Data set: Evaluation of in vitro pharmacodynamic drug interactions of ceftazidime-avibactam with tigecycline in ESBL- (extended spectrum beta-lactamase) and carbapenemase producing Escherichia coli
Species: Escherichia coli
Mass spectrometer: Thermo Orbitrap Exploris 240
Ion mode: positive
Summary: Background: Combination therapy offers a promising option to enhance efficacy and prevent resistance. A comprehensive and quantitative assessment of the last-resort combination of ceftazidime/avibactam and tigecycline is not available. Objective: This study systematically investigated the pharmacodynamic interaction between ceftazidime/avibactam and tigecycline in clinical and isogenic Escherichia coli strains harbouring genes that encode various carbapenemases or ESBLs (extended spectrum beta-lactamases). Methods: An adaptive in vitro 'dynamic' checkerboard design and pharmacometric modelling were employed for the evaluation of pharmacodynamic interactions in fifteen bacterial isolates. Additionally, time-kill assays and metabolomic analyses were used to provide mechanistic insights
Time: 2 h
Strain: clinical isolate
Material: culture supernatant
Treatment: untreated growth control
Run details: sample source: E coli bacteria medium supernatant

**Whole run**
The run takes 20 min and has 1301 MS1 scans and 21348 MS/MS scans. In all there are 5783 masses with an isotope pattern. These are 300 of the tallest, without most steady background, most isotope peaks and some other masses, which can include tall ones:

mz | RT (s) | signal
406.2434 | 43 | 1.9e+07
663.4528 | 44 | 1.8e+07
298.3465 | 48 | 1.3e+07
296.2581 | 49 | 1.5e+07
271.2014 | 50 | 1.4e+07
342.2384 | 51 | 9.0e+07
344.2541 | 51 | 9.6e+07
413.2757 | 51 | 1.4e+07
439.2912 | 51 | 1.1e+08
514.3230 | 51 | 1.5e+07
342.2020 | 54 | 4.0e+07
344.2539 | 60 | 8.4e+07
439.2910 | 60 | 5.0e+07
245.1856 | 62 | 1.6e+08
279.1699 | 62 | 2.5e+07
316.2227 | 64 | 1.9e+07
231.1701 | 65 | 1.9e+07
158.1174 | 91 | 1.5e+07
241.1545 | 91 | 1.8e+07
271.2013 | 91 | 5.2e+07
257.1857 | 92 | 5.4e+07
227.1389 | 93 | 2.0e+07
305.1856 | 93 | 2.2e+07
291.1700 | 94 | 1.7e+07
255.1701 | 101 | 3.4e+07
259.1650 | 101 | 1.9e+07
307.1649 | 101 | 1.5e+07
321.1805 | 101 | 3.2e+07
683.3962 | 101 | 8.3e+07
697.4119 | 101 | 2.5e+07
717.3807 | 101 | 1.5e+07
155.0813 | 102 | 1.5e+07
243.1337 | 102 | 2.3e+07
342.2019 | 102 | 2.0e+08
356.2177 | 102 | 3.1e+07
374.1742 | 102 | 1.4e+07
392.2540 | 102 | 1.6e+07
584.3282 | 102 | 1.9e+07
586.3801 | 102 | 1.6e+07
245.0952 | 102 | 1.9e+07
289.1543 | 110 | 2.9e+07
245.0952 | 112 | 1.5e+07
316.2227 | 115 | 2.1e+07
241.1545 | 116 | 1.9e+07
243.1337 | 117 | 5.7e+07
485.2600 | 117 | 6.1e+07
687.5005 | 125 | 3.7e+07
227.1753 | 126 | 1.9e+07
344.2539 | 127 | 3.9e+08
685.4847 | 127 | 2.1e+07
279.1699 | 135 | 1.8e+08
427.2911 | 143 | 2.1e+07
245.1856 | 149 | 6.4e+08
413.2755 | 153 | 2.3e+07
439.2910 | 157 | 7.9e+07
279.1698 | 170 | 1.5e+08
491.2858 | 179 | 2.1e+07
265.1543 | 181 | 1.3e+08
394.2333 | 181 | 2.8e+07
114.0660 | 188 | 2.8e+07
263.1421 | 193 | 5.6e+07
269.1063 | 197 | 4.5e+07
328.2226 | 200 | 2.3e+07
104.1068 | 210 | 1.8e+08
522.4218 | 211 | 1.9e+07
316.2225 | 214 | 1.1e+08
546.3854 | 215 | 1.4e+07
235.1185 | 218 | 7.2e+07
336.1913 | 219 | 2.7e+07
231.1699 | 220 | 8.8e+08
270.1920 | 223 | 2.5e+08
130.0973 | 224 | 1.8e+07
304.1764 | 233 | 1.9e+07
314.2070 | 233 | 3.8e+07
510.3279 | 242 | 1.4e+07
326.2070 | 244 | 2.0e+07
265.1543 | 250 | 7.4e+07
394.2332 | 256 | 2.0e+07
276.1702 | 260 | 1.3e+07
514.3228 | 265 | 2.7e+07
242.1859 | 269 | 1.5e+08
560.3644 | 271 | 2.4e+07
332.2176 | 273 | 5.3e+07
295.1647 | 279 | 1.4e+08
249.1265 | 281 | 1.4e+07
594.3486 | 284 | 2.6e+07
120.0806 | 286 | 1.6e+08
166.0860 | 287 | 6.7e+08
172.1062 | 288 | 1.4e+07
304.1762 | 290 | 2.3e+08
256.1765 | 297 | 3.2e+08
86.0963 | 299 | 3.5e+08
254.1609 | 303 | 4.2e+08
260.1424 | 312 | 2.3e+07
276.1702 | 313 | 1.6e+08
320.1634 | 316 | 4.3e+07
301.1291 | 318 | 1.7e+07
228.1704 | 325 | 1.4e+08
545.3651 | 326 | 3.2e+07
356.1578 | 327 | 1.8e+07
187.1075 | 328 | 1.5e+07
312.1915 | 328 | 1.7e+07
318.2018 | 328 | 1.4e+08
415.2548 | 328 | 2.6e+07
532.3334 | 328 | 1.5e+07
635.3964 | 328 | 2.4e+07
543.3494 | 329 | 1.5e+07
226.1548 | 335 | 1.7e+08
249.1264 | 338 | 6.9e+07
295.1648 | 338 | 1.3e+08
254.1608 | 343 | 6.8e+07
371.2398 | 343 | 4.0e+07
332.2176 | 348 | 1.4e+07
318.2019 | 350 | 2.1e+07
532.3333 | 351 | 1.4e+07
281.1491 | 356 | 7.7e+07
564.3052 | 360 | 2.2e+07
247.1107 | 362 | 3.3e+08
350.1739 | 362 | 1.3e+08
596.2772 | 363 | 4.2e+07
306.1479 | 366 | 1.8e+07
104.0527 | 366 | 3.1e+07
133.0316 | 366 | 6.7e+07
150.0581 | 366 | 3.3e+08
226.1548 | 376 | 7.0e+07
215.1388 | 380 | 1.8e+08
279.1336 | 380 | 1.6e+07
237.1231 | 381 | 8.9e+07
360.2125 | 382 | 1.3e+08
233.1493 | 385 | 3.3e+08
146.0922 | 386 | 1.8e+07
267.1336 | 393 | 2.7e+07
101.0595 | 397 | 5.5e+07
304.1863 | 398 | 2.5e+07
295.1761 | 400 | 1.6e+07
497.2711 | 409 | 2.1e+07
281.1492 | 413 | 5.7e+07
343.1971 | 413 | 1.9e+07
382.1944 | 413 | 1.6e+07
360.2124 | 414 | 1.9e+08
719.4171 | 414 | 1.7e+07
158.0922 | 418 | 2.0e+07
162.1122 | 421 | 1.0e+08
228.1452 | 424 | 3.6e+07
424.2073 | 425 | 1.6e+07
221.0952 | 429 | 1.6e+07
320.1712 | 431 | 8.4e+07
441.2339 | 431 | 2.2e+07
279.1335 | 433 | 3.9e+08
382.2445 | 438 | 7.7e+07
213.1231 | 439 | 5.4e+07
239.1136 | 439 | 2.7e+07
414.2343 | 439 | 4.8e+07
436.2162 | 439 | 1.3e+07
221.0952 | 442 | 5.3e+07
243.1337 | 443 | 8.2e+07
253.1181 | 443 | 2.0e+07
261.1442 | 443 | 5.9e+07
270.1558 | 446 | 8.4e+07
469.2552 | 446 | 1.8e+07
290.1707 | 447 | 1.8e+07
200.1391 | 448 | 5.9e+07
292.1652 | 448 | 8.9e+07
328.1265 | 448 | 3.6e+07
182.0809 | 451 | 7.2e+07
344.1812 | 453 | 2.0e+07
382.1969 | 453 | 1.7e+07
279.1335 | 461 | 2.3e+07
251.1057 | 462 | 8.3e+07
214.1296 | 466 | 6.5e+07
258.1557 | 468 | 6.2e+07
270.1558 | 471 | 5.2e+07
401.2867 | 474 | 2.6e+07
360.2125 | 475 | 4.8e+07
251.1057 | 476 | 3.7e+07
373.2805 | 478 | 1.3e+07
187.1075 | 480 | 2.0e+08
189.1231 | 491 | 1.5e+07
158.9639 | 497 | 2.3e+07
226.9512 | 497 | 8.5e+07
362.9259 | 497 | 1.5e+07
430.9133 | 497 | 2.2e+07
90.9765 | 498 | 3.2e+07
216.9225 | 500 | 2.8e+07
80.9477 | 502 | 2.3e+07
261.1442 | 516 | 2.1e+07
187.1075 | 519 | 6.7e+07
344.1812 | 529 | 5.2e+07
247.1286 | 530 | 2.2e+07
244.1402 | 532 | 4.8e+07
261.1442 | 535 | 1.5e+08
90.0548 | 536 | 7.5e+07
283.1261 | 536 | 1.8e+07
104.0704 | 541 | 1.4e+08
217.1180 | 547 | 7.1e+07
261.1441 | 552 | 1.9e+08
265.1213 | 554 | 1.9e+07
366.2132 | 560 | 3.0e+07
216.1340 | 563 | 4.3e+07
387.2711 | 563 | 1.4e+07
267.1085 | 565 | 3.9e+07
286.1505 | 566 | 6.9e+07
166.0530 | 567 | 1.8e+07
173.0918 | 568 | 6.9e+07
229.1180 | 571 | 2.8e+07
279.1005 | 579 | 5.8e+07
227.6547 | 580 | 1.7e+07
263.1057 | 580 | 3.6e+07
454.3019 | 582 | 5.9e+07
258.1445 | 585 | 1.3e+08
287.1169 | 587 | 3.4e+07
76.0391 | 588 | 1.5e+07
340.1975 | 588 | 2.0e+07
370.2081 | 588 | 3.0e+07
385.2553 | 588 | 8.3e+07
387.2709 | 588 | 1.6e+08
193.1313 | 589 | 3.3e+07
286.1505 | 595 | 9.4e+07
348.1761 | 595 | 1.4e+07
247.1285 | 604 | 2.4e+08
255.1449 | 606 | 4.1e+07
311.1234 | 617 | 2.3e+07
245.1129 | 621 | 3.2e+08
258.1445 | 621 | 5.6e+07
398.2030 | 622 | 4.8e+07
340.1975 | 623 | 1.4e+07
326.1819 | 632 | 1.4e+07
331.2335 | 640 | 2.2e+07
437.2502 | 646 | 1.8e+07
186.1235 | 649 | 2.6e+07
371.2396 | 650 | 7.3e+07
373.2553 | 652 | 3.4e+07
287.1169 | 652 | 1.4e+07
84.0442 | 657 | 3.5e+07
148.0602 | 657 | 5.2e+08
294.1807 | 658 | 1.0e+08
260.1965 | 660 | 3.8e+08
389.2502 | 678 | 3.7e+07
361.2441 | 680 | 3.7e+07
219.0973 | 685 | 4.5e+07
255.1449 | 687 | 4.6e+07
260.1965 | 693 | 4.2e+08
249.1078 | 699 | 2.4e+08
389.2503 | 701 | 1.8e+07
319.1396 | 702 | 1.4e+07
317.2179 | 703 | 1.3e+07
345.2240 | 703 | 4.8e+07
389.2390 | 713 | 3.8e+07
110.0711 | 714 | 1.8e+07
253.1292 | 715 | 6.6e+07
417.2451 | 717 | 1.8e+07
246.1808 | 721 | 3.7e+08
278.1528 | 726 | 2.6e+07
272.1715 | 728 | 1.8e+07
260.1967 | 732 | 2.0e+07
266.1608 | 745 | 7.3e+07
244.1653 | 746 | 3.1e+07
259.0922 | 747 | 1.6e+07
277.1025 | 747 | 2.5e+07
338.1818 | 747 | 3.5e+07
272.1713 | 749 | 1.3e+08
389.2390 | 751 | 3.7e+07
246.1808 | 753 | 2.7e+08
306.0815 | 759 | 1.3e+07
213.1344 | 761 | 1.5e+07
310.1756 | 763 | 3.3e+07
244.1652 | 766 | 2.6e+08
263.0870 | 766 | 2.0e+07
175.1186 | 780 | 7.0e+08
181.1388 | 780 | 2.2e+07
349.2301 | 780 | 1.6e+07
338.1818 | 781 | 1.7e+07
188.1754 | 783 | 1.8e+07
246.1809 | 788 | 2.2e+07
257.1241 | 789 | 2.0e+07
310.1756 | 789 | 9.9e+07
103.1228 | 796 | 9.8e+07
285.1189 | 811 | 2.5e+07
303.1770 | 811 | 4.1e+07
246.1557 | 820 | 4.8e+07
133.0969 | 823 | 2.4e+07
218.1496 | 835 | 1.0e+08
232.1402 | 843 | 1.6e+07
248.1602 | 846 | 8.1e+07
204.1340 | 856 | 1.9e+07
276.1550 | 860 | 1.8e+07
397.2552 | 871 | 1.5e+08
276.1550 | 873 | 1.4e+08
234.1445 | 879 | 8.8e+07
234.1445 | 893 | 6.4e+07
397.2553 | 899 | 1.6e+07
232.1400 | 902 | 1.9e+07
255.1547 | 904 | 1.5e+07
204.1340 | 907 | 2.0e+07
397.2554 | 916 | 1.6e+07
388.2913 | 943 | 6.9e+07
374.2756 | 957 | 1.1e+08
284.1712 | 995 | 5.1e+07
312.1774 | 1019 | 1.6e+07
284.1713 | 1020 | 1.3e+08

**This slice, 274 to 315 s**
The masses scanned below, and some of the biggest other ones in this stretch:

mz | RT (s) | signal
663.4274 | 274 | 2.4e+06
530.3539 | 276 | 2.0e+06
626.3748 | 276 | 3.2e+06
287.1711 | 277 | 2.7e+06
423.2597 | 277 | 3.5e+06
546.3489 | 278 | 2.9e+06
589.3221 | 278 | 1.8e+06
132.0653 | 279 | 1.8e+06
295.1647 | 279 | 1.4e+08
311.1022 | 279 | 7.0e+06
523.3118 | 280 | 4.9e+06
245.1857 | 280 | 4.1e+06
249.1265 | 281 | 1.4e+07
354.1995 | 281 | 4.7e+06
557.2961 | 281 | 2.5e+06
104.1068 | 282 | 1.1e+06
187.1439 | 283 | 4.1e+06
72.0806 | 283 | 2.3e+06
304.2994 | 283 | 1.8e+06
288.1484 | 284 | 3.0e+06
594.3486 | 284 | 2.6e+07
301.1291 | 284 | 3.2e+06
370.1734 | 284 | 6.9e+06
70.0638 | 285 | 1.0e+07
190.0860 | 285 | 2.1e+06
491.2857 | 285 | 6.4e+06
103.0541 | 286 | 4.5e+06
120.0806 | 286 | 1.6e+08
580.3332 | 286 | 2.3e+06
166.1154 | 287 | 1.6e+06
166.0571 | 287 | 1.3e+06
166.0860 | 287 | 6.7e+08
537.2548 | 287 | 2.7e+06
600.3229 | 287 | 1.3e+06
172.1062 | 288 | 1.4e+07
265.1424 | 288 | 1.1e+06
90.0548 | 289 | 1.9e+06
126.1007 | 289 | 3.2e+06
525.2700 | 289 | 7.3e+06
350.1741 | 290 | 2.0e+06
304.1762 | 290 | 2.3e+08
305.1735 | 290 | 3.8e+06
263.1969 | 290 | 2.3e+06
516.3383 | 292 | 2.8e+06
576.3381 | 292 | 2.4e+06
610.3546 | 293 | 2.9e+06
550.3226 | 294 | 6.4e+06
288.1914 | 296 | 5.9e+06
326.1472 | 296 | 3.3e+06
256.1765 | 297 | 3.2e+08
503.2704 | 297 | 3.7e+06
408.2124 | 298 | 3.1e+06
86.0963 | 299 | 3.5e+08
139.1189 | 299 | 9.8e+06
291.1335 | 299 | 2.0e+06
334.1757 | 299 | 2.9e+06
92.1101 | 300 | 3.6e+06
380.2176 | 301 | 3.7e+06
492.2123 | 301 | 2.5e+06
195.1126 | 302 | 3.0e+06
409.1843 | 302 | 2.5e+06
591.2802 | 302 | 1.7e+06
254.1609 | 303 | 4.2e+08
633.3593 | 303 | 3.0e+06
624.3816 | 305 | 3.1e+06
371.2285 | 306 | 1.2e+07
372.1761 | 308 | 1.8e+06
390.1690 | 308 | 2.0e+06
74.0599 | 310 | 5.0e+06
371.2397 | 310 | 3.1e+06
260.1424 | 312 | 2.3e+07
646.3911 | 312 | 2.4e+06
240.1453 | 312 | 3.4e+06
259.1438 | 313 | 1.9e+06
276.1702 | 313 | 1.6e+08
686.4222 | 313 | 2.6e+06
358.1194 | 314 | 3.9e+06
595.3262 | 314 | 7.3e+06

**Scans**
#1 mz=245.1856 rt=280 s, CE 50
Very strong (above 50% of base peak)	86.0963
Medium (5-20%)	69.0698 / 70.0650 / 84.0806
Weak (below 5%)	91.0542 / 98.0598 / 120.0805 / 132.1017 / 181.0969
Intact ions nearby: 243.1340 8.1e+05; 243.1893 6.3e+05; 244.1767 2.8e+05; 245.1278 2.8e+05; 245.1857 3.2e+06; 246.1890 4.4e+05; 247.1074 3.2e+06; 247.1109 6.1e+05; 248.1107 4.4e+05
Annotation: Assigned ions: 86.0963 C5H12N+, 84.0806 C5H10N+, 70.0650 C4H8N+, 69.0698 C5H9+. [M+H]+ of C12H24N2O3; a weak lead is H-Leu-Ile-OH, CCC(C)C(NC(=O)C(N)CC(C)C)C(=O)O or something close to it. (p = 0.57)

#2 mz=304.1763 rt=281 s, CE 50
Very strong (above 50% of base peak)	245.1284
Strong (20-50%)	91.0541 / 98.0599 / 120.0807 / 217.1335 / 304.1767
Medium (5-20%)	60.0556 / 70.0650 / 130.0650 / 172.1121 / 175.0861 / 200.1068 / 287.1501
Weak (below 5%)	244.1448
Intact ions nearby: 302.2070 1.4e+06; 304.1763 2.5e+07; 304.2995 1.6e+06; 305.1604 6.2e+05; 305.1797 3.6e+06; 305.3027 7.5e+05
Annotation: Mass differences fit NH3 to 287.1501. Likely N=C(N)NCCCC1NC(=O)C(Cc2ccccc2)NC1=O or a close isomer (C15H21N5O2, [M+H]+). (p = 0.77) Class: Carboxylic acids and derivatives.

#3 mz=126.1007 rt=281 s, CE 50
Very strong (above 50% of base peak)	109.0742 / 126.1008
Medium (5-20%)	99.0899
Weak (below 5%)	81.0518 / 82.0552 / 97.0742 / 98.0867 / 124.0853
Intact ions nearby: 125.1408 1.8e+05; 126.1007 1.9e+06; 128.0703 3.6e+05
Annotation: Mass differences fit NH3 to 109.0742, HCN to 99.0899.

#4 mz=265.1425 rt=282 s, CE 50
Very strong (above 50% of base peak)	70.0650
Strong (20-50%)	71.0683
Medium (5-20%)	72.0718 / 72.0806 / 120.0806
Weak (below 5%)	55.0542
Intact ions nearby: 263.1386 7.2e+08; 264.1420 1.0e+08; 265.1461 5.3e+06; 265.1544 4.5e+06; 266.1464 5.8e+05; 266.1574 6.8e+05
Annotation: By mass alone: 120.0806 C8H10N+, 72.0806 C4H10N+, 70.0650 C4H8N+. Commonly read as 70.0650 (proline immonium), though other structures fit.

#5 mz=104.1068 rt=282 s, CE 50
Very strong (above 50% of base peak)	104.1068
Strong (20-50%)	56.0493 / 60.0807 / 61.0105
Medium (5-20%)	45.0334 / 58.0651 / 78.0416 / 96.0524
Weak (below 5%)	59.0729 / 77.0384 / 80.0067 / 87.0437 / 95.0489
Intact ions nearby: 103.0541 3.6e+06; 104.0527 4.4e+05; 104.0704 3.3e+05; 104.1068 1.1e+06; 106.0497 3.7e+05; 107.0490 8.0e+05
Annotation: Mass differences fit C2H6O to 58.0651, C3H9N to 45.0334. Fragments: 60.0807 C3H10N+, 58.0651 C3H8N+, 56.0493 C3H6N+, 45.0334 C2H5O+. [M]+ of C5H14NO, probably Choline, C[N+](C)(C)CCO. (p = 0.85).
Chance of each structure for C5H14NO [M]+:
Choline, C[N+](C)(C)CCO 0.85
something else 0.15

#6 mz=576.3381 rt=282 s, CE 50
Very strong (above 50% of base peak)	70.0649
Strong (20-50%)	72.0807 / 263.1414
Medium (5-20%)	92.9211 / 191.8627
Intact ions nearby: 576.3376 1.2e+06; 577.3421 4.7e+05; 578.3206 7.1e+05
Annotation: Best ion formula, uncertain: C29H46N5O7+. This scan alone may not settle the call. (p = 0.79)

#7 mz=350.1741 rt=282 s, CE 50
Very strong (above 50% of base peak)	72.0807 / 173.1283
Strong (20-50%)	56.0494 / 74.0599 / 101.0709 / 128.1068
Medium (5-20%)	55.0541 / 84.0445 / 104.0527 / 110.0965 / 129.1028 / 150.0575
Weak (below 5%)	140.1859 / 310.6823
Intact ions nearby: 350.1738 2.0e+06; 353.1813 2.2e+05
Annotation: Assigned product ions: 173.1283 C8H17N2O2+, 128.1068 C7H14NO+, 74.0599 C3H8NO+, 72.0807 C4H10N+. [M+H]+ of C14H27N3O5S; a weak lead is Thr-Val-Met, CSCCC(NC(=O)C(NC(=O)C(N)C(C)O)C(C)C)C(=O)O or something close to it. (p = 0.68)

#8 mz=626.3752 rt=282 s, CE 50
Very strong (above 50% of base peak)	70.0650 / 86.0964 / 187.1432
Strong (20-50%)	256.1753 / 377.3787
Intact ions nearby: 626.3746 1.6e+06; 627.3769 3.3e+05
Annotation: Assigned ions: 187.1432 C9H19N2O2+, 86.0964 C5H12N+, 70.0650 C4H8N+. Best ion formula, uncertain: C30H52N5O9+. (p = 0.53).
Chance of each structure for C30H51N5O9 [M+H]+:
CCCC(NC(=O)C1CCCN1C(=O)C(NC(=O)OCC(C)C)C(C)C)C(=O)C(=O)NCC(=O)NC(C(=O)OC)C(C)CC 0.44
something else 0.56

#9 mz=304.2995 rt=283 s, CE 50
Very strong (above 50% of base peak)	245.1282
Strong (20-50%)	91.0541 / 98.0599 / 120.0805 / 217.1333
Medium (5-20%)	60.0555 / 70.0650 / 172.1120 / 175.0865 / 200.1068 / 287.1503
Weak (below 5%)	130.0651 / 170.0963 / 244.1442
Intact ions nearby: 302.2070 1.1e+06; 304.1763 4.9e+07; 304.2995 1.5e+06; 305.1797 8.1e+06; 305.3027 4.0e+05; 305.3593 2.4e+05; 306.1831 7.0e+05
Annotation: Peaks explained: 120.0805 C8H10N+, 91.0541 C7H7+. Best ion formula, uncertain: C21H38N+. Much of the strong signal is not assigned to this ion. The spectrum may be mixed.

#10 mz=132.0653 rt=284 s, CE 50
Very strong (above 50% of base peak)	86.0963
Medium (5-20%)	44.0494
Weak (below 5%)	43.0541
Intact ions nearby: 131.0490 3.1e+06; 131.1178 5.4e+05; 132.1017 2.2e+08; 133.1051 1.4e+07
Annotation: Best ion formula, uncertain: C5H10NO3+. Much of the strong signal is not assigned to this ion. The spectrum may be mixed.

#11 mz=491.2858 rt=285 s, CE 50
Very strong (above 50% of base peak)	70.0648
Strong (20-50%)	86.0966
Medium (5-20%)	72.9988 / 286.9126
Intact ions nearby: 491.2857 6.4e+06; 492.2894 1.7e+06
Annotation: C25H39N4O6+; most likely C25H38N4O6 as [M+H]+. No structure assigned. This scan alone may not settle the call. (p = 0.93).
Chance of each structure for C25H38N4O6 [M+H]+:
CC(C)CC(NC(=O)C(N)C(C)C)C(=O)N1CCCC1C(=O)NC(Cc1ccc(O)cc1)C(=O)O (in silico) 0.07
CCC(C)C(NC(=O)C(N)C(C)C)C(=O)N1CCCC1C(=O)NC(Cc1ccc(O)cc1)C(=O)O (in silico) 0.04
something else 0.89

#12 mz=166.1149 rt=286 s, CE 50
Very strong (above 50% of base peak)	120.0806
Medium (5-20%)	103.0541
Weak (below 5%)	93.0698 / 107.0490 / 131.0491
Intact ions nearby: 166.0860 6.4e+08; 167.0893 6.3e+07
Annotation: Unknown. The spectrum may be mixed.

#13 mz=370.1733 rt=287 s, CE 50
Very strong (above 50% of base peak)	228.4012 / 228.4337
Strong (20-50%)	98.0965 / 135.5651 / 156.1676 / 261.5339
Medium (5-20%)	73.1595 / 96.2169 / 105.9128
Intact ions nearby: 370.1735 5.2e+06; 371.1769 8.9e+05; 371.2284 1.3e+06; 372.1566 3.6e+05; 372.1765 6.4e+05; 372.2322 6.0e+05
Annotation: Composition C15H29KN3O5+; not identified further. Another ion of the same compound would help confirm this. Much of the strong signal is not assigned to this ion.

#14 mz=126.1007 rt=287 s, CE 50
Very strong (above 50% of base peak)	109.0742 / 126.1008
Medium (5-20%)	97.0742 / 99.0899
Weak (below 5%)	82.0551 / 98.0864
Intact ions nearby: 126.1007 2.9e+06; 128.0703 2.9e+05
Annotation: Mass differences fit NH3 to 109.0742, HCN to 99.0899.

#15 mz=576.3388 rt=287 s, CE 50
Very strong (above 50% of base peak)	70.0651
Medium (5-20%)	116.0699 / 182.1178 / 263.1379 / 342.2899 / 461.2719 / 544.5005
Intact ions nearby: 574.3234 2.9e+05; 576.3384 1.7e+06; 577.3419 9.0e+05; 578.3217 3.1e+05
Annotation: C29H46N5O7+; most likely C29H45N5O7 as [M+H]+. No structure assigned. This scan alone may not settle the call. (p = 0.75)

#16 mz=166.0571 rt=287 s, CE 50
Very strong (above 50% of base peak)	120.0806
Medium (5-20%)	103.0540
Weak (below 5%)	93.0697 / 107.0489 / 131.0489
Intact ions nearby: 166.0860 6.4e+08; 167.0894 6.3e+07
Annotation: By mass alone: 120.0806 C8H10N+, 103.0540 C8H7+. Commonly read as 120.0806 (phenylalanine immonium), though other structures fit. The spectrum may be mixed.

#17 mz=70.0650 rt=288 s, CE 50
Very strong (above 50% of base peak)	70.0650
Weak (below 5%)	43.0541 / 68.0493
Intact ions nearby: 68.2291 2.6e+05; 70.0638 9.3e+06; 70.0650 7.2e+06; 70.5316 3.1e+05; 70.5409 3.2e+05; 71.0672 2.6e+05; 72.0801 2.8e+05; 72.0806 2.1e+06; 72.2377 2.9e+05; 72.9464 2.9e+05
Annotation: Mass differences fit HCN to 43.0541. Composition C4H8N+; not identified further. (p = 0.99)

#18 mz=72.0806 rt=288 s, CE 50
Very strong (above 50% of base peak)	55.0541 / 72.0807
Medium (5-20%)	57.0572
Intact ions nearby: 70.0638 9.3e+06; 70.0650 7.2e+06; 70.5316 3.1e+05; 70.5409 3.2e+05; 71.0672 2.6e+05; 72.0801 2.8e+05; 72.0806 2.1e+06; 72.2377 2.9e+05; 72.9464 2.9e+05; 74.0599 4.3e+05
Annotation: Mass differences fit NH3 to 55.0541. Composition C4H10N+; not identified further. May be an in-source fragment. (p = 1.00)

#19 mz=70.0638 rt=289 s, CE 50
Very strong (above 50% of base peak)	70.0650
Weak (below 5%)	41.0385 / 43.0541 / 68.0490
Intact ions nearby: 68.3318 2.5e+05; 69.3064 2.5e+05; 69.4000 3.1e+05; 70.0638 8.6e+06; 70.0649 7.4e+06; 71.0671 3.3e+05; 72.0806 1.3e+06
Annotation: Mass differences fit HCN to 43.0541. Best ion formula, uncertain: C4H8N+. (p = 0.88)

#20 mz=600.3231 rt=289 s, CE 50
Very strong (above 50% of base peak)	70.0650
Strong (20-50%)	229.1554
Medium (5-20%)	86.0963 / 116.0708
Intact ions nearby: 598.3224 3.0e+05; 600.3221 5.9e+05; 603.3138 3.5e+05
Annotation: Best ion formula, uncertain: C27H46N5O10+. (p = 0.72)

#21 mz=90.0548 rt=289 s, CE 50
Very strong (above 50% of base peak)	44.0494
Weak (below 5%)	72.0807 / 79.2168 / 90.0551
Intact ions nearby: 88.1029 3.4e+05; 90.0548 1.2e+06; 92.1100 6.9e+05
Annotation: Mass differences fit CH2O2 to 44.0494. Composition C3H8NO2+; not identified further. May be an in-source fragment. (p = 1.00)

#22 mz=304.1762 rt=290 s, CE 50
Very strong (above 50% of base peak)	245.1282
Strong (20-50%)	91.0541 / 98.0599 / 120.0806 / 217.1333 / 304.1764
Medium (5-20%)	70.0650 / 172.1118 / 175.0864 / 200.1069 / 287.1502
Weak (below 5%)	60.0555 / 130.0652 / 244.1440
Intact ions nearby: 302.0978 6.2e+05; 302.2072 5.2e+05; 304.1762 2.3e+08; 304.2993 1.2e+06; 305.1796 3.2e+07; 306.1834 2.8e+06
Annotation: Mass differences fit NH3 to 287.1502. Likely N=C(N)NCCCC1NC(=O)C(Cc2ccccc2)NC1=O or a close isomer (C15H21N5O2, [M+H]+). (p = 0.76)

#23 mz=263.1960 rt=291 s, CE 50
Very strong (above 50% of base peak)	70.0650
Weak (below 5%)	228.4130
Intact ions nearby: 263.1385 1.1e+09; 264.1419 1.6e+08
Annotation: Composition C12H27N2O4+; not identified further. Another ion of the same compound would help confirm this. (p = 0.96) The spectrum may be mixed.

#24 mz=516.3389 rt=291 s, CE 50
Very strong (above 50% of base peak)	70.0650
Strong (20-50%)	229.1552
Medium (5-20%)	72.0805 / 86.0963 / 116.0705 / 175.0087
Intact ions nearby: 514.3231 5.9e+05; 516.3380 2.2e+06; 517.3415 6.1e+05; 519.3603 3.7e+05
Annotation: By mass alone: 116.0705 C5H10NO2+, 86.0963 C5H12N+, 72.0805 C4H10N+, 70.0650 C4H8N+. Commonly read as 70.0650 (proline immonium), though other structures fit.

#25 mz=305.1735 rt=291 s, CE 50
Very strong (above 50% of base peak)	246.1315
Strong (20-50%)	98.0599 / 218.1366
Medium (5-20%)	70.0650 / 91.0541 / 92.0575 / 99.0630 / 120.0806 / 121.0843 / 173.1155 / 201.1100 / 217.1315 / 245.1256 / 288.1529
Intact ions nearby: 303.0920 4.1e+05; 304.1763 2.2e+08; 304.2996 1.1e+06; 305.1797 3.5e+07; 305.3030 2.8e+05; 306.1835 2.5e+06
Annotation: By mass alone: 120.0806 C8H10N+, 98.0599 C5H8NO+, 91.0541 C7H7+, 70.0650 C4H8N+. Commonly read as 120.0806 (phenylalanine immonium), 91.0541 (benzyl or tropylium), though other structures fit. The spectrum may be mixed.

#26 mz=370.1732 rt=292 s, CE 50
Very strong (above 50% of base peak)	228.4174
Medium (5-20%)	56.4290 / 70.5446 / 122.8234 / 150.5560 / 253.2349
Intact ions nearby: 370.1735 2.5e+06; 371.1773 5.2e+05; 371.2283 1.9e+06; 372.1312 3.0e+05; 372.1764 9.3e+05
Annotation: Composition C15H29KN3O5+; not identified further. Another ion of the same compound would help confirm this. Much of the strong signal is not assigned to this ion.

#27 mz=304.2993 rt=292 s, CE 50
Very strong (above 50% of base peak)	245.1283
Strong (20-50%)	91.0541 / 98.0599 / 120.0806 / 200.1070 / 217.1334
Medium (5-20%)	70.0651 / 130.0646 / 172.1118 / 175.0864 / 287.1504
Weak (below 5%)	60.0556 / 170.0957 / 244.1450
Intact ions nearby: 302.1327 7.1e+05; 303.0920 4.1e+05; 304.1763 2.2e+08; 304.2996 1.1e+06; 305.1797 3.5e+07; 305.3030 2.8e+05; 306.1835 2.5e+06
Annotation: Best ion formula, uncertain: C21H38N+. Much of the strong signal is not assigned to this ion. The spectrum may be mixed.

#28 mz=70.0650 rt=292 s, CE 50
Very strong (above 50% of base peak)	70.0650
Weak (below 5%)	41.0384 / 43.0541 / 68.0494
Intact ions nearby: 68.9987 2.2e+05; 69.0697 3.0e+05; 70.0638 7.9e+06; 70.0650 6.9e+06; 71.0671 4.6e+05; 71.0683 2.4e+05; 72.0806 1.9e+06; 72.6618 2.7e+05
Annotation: Mass differences fit HCN to 43.0541. Peaks explained: 43.0541 C3H7+, 41.0384 C3H5+. Composition C4H8N+; not identified further. (p = 0.99)

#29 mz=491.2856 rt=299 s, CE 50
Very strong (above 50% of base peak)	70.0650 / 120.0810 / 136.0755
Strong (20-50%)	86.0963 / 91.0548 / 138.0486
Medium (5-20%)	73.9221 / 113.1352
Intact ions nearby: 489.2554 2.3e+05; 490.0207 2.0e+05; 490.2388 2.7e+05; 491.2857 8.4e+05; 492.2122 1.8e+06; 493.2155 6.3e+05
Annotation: By mass alone: 136.0755 C8H10NO+, 120.0810 C8H10N+, 86.0963 C5H12N+, 70.0650 C4H8N+. Commonly read as 136.0755 (tyrosine immonium), 120.0810 (phenylalanine immonium), 86.0963 (leucine or isoleucine immonium), though other structures fit.

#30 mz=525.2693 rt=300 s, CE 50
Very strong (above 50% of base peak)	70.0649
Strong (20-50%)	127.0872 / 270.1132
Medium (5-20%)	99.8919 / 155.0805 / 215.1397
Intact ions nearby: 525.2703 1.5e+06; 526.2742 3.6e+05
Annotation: Peaks explained: 215.1397 C10H19N2O3+, 155.0805 C7H11N2O2+, 127.0872 C6H11N2O+, 70.0649 C4H8N+. Best ion formula, uncertain: C28H37N4O6+. (p = 0.73)

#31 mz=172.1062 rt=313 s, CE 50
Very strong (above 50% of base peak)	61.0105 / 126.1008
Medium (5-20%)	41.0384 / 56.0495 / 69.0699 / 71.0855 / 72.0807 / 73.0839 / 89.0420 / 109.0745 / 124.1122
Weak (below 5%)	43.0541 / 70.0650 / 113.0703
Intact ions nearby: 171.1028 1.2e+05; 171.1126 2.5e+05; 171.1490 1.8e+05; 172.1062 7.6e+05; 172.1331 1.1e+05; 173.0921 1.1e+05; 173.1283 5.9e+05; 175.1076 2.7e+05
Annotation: Mass differences fit CH2O2 to 126.1008. By mass alone: 72.0807 C4H10N+, 71.0855 C5H11+, 69.0699 C5H9+, 56.0495 C3H6N+, 41.0384 C3H5+.

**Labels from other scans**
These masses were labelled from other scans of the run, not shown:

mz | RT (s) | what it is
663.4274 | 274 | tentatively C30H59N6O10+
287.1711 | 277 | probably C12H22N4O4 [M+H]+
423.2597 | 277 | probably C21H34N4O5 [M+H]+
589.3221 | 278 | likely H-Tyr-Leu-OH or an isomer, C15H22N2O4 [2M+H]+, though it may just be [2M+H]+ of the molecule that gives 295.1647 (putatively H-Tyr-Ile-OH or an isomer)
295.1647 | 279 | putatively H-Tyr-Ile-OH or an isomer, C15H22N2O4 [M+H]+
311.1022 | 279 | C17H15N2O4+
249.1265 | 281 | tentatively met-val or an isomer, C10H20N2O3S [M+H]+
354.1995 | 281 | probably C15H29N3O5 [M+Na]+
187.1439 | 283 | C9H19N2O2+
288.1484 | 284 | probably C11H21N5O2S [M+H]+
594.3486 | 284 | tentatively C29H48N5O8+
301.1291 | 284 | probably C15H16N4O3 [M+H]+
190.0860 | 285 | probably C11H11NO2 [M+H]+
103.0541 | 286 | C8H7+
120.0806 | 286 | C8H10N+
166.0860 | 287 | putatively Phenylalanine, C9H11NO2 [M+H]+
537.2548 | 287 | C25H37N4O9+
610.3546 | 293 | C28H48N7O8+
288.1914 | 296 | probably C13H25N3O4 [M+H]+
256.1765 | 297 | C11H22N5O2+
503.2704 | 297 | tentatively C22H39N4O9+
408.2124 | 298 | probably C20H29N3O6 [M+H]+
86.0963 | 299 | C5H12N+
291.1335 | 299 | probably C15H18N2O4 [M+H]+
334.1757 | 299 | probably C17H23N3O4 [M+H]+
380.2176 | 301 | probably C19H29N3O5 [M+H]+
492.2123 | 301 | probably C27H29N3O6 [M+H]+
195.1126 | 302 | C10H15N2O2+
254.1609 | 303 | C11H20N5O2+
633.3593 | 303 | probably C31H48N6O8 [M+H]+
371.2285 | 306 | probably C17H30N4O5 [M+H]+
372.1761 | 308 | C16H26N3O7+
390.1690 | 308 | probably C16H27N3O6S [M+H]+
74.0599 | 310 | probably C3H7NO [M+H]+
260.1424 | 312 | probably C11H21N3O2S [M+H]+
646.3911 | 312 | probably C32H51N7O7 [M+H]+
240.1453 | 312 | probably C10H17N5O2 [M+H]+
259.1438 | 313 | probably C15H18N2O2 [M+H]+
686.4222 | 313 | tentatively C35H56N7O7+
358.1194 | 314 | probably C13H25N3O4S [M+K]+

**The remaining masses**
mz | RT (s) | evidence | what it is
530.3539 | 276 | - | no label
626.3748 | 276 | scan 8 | tentatively C30H52N5O9+
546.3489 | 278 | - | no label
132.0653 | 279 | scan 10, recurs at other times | tentatively C5H10NO3+ (the spectrum may be mixed) (perhaps background, or a peak's tail)
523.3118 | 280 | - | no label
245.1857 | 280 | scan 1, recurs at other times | tentatively H-Leu-Ile-OH or an isomer, C12H24N2O3 [M+H]+ (perhaps background, or a peak's tail)
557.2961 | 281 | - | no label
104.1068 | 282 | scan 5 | likely Choline, C5H14NO [M]+
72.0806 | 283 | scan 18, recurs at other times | C4H10N+ (perhaps background, or a peak's tail)
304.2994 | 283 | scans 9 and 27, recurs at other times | tentatively C21H38N+ (the spectrum may be mixed) (perhaps background, or a peak's tail)
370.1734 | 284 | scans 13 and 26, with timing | probably [M+K]+ of the molecule that gives 354.1995 (C15H29N3O5)
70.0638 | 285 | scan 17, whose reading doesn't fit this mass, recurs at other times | no label (perhaps background, or a peak's tail)
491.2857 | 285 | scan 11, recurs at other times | probably C25H38N4O6 [M+H]+ (perhaps background, or a peak's tail)
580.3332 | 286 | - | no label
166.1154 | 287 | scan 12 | no label
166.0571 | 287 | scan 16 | no label
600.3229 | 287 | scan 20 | tentatively C27H46N5O10+
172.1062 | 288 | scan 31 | no label
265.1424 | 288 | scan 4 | no label
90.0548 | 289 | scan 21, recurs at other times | C3H8NO2+ (perhaps background, or a peak's tail)
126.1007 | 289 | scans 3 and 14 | no label
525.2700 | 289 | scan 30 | tentatively C28H37N4O6+
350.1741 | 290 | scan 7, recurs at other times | tentatively Thr-Val-Met or an isomer, C14H27N3O5S [M+H]+ (perhaps background, or a peak's tail)
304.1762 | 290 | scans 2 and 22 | likely N=C(N)NCCCC1NC(=O)C(Cc2ccccc2)NC1=O or an isomer, C15H21N5O2 [M+H]+
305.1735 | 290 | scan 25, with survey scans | probably an isotope peak of 304.1762
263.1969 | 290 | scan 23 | probably C12H27N2O4+ (the spectrum may be mixed)
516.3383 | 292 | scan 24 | no label
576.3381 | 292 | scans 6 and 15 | probably C29H45N5O7 [M+H]+
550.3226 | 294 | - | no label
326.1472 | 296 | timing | probably [M+K]+ of the molecule that gives 288.1914 (C13H25N3O4)
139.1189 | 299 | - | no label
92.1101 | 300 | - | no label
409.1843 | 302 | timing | probably [M+K]+ of the molecule that gives 371.2285 (C17H30N4O5)
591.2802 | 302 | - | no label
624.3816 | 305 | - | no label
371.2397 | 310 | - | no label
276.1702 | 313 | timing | probably [M+NH4]+ of the molecule that gives 259.1438 (C15H18N2O2)
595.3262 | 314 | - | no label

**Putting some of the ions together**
- At 281 s, 2 masses probably come from one molecule, C15H29N3O5: 354.1995 [M+Na]+ and 370.1734 [M+K]+.
- At 296 s, 2 masses probably come from one molecule, C13H25N3O4: 288.1914 [M+H]+ and 326.1472 [M+K]+.
- At 306 s, 2 masses probably come from one molecule, C17H30N4O5: 371.2285 [M+H]+ and 409.1843 [M+K]+.
- At 313 s, 2 masses probably come from one molecule, C15H18N2O2: 259.1438 [M+H]+ and 276.1702 [M+NH4]+.